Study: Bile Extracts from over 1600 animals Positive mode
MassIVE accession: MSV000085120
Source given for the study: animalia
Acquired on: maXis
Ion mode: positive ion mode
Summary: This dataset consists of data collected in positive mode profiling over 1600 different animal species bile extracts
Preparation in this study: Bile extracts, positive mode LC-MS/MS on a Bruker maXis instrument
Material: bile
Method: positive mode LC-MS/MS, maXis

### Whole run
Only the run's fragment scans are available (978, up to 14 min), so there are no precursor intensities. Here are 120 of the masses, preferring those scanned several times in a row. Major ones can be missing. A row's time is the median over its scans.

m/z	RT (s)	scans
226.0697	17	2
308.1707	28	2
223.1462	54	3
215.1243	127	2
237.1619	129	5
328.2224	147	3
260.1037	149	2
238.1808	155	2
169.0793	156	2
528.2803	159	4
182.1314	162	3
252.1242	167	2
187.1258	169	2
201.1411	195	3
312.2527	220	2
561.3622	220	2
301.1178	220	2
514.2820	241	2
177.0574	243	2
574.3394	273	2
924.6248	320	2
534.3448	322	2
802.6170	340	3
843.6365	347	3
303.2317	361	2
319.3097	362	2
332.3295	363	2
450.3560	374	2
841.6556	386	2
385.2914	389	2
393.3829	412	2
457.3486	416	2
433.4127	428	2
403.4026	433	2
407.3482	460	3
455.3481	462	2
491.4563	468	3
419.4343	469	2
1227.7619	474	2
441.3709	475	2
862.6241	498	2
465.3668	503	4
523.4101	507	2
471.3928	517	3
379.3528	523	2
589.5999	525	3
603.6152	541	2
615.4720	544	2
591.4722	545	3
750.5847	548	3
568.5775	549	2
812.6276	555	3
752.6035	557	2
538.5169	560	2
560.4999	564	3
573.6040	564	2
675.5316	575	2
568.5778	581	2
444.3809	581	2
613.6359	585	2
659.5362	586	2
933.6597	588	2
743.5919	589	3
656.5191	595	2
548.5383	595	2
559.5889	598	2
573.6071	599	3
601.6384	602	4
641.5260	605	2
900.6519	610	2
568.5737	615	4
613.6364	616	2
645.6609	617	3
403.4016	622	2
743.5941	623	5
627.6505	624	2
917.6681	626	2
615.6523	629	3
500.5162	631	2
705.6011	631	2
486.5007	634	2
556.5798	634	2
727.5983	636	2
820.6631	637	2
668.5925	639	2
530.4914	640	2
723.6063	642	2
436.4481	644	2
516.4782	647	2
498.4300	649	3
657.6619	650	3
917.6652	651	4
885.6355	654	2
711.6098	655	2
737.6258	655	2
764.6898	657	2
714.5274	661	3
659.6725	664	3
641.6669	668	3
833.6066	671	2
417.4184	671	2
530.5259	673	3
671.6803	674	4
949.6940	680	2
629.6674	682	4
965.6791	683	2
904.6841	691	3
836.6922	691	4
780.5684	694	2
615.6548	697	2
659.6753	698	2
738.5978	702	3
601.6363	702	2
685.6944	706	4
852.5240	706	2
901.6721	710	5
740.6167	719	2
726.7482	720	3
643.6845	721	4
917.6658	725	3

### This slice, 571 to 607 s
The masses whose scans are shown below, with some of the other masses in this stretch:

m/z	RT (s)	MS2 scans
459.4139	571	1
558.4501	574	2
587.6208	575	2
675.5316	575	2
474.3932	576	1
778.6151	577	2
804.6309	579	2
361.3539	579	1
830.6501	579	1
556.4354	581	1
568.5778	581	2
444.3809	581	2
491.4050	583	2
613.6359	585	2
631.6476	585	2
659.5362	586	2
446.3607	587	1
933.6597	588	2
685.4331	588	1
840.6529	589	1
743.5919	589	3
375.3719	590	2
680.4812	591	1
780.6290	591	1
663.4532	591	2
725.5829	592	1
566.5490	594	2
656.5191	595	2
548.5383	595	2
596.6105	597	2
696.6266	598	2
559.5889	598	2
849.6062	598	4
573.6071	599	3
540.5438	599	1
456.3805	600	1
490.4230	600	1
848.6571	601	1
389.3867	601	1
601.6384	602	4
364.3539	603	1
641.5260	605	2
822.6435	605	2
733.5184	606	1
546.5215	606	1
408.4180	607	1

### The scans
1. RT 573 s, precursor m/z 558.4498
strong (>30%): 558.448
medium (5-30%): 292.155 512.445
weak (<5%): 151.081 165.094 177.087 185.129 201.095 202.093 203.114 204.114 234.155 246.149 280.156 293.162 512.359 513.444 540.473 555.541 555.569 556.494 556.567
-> Tentative composition C35H60NO4+.

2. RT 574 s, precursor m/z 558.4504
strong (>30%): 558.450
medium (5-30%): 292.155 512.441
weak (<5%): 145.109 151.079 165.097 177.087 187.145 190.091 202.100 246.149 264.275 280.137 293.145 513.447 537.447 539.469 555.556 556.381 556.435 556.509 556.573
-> Tentative composition C35H60NO4+.

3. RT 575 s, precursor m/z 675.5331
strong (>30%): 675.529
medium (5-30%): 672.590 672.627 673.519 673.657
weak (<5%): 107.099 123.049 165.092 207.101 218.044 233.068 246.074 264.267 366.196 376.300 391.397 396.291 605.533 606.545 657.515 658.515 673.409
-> Reads as inorganic or metal-containing ion. A better scan would help confirm this.

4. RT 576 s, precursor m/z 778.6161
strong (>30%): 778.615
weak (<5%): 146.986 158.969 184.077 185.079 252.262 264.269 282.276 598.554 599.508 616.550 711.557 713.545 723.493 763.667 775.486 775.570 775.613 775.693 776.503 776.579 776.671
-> Precursor loses C6H12O6 to 598.554. Formula: undetermined. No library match.

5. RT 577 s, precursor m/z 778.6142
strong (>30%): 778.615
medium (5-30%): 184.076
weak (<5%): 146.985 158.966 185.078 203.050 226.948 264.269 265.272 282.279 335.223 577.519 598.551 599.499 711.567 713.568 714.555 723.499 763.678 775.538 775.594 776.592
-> Precursor loses C6H12O6 to 598.551. Formula: undetermined. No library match.

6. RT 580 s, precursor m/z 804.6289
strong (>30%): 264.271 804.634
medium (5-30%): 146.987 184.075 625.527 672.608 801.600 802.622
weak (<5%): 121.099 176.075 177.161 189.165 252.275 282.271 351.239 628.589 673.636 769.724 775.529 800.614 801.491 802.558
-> A weak lead: HexCer 40:2;O2, C46H87NO8, [M+Na]+.
Peaks:
804.634 = C46H87NNaO8+ (precursor)
673.636 = C41H85O6+ loss of C5H2NNaO2
628.589 = C38H78NO5+ loss of C8H9NaO3
351.239 = C17H35O7+
264.271 = C18H34N+
184.075 = C12H10NO+

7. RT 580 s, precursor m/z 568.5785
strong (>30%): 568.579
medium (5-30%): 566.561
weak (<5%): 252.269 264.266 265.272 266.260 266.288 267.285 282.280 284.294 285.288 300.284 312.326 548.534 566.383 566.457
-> Reads as inorganic or metal-containing ion. A better scan would help confirm this.

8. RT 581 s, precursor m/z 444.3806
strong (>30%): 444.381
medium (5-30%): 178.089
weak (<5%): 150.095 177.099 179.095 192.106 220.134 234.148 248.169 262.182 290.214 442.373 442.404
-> Tentative composition C29H50NO2+. A better scan would help confirm this.

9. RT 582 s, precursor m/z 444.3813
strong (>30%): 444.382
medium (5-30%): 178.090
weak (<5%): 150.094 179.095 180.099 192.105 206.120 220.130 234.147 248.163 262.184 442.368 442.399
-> Tentative composition C29H50NO2+. A better scan would help confirm this.

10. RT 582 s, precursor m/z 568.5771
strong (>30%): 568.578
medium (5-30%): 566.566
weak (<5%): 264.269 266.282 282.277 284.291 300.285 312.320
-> Reads as inorganic or metal-containing ion.

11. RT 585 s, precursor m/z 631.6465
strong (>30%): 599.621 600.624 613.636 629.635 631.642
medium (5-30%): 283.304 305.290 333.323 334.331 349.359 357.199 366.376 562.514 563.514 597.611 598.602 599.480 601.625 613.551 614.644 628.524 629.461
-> Reads as inorganic or metal-containing ion.

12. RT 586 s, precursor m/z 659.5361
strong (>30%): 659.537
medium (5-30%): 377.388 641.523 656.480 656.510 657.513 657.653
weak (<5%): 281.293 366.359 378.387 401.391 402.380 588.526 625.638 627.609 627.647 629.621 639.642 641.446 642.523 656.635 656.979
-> Tentative composition C40H76KO4+. This ion alone may not settle the call.

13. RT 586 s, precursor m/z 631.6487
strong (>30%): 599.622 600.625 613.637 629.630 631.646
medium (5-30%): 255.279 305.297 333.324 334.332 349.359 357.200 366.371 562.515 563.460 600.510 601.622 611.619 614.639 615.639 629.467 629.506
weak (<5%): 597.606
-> Reads as inorganic or metal-containing ion.

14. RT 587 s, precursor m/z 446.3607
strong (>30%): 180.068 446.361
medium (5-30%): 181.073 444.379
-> Tentative composition C28H48NO3+. A better scan would help confirm this.

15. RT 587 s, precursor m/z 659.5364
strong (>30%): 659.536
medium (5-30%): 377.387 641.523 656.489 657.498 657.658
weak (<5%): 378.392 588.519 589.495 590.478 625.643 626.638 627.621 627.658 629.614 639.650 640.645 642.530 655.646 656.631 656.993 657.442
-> Tentative composition C40H76KO4+. This ion alone may not settle the call.

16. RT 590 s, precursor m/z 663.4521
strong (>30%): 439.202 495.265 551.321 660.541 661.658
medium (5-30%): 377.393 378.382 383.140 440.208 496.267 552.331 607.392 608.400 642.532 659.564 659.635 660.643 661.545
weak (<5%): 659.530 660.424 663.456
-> C42H64O4P+; most likely C42H63O4P as [M+H]+. No structure assigned. Some main peaks are unassigned, so the spectrum may be mixed.

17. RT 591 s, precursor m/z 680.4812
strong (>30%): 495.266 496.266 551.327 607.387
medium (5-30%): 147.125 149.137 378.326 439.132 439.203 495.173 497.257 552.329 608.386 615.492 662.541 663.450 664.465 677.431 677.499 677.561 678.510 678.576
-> Elutes with scan 16, and together they fit one molecule, C42H63O4P, as [M+H]+ there and [M+NH4]+ here. Likely Tris(2,4-di-tert-butylphenyl)phosphate, CC(C)(C)c1ccc(OP(=O)(Oc2ccc(C(C)(C)C)cc2C(C)(C)C)Oc2ccc(C(C)(C)C)cc2C(C)(C)C)c(C(C)(C)C)c1 (C42H63O4P, [M+NH4]+).
Peaks:
664.465 = C42H65O4P+•
663.450 = C42H64O4P+ loss of NH3
608.386 = C37H55NO4P+ loss of C5H12
607.387 = C38H56O4P+ loss of C4H11N
551.327 = C34H48O4P+ loss of C8H19N
495.266 = C30H40O4P+ loss of C12H27N
439.203 = C26H32O4P+
Ranked candidates for C42H63O4P [M+NH4]+:
Tris(2,4-di-tert-butylphenyl)phosphate, CC(C)(C)c1ccc(OP(=O)(Oc2ccc(C(C)(C)C)cc2C(C)(C)C)Oc2ccc(C(C)(C)C)cc2C(C)(C)C)c(C(C)(C)C)c1 81%
none of these 19%

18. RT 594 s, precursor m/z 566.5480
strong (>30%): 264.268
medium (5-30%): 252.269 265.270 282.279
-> ceramide; Cer 18:1;O2/18:0; C36H71NO3; [M+H]+.
Peaks:
282.279 = C18H36NO+
264.268 = C18H34N+
252.269 = C17H34N+

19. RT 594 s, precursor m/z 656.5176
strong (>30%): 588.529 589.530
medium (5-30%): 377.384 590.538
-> Reads as inorganic or metal-containing ion.

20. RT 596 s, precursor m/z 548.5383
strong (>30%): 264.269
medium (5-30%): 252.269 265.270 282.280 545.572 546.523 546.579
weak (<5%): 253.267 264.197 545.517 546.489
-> Comes out with scan 18, and together they fit one molecule, C36H71NO3, as [M+H]+ there and [M+H-H2O]+ here. The fragments point to ceramide: Cer 18:1;O2/18:0, C36H71NO3, [M+H-H2O]+.
Peaks:
282.280 = C18H36NO+
264.269 = C18H34N+
252.269 = C17H34N+

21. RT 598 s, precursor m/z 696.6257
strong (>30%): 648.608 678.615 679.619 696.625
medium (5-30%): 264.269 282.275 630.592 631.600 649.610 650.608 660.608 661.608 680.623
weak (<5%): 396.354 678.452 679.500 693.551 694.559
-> Probably Cer 46:6;O2, C46H81NO3, as [M+H]+.
Peaks:
696.625 = C46H82NO3+ (precursor)
678.615 = C46H80NO2+ loss of H2O
660.608 = C46H78NO+ loss of 2 H2O
648.608 = C45H78NO+ loss of CH4O2
631.600 = C42H79O3+ loss of C4H3N
630.592 = C42H78O3+•
264.269 = C18H34N+

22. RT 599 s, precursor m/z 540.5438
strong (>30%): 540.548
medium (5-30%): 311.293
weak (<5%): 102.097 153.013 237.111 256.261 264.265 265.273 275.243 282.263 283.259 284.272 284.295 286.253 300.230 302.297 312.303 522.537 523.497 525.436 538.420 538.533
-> Reads as inorganic or metal-containing ion. A better scan would help confirm this.

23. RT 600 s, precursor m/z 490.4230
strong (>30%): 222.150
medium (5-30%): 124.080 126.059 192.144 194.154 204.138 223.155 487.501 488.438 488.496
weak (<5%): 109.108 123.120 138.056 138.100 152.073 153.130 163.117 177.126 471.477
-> Tentative composition C31H56NO3+.
Peaks:
222.150 = C13H20NO2+
204.138 = C13H18NO+
194.154 = C12H20NO+
177.126 = C12H17O+
138.056 = C7H8NO2+

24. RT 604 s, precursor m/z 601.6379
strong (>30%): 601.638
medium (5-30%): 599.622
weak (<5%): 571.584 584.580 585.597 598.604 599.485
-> Candidate ion formulas, none certain: C41H81N2+ 0.10. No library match.

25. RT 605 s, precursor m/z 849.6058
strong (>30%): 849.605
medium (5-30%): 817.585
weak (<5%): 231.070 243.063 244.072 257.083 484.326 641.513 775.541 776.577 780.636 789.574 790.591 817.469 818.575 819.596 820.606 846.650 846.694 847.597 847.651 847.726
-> Precursor loses CH2O to 819.596, CH4O to 817.585. Formula: undetermined. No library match.

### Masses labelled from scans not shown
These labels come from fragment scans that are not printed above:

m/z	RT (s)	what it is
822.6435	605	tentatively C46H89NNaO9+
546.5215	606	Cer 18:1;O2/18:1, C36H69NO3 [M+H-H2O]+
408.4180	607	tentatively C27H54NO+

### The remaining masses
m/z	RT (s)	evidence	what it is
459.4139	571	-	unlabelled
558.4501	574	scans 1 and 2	tentatively C35H60NO4+
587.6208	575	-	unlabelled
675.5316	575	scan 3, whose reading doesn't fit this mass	unlabelled
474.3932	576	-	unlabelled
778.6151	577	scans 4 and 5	unlabelled
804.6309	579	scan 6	tentatively HexCer 40:2;O2, C46H87NO8 [M+Na]+
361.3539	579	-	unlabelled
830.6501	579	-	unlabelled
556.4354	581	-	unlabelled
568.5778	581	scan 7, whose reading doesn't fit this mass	unlabelled
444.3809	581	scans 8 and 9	tentatively C29H50NO2+
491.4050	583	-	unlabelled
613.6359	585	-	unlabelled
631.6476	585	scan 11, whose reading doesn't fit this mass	unlabelled
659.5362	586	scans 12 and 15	tentatively C40H76KO4+
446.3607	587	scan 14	tentatively C28H48NO3+
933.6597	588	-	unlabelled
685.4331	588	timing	probably [M+Na]+ of the molecule that gives 680.4812 (likely Tris(2,4-di-tert-butylphenyl)phosphate), usually a lab contaminant
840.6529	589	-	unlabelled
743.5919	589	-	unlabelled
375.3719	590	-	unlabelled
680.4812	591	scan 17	likely Tris(2,4-di-tert-butylphenyl)phosphate, C42H63O4P [M+NH4]+, usually a lab contaminant
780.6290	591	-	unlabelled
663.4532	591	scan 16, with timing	probably [M+H]+ of the molecule that gives 680.4812 (likely Tris(2,4-di-tert-butylphenyl)phosphate), usually a lab contaminant
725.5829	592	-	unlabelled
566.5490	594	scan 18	Cer 18:1;O2/18:0, C36H71NO3 [M+H]+
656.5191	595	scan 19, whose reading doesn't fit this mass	unlabelled
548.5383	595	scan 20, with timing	probably [M+H-H2O]+ of the molecule that gives 566.5490 (Cer 18:1;O2/18:0)
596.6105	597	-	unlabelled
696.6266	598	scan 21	likely Cer 46:6;O2, C46H81NO3 [M+H]+
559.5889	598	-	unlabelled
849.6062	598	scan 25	unlabelled
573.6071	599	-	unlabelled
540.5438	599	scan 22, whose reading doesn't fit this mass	unlabelled
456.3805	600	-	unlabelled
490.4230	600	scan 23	tentatively C31H56NO3+
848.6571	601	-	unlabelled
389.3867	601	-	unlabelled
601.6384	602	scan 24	unlabelled
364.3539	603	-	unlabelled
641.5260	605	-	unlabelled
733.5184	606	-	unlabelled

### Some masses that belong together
- At 591 s, 3 masses probably come from one molecule, likely Tris(2,4-di-tert-butylphenyl)phosphate (C42H63O4P), usually a lab contaminant: 680.4812 [M+NH4]+, 663.4532 [M+H]+ and 685.4331 [M+Na]+.
- At 594 s, 2 masses probably come from one molecule, Cer 18:1;O2/18:0 (C36H71NO3): 566.5490 [M+H]+ and 548.5383 [M+H-H2O]+.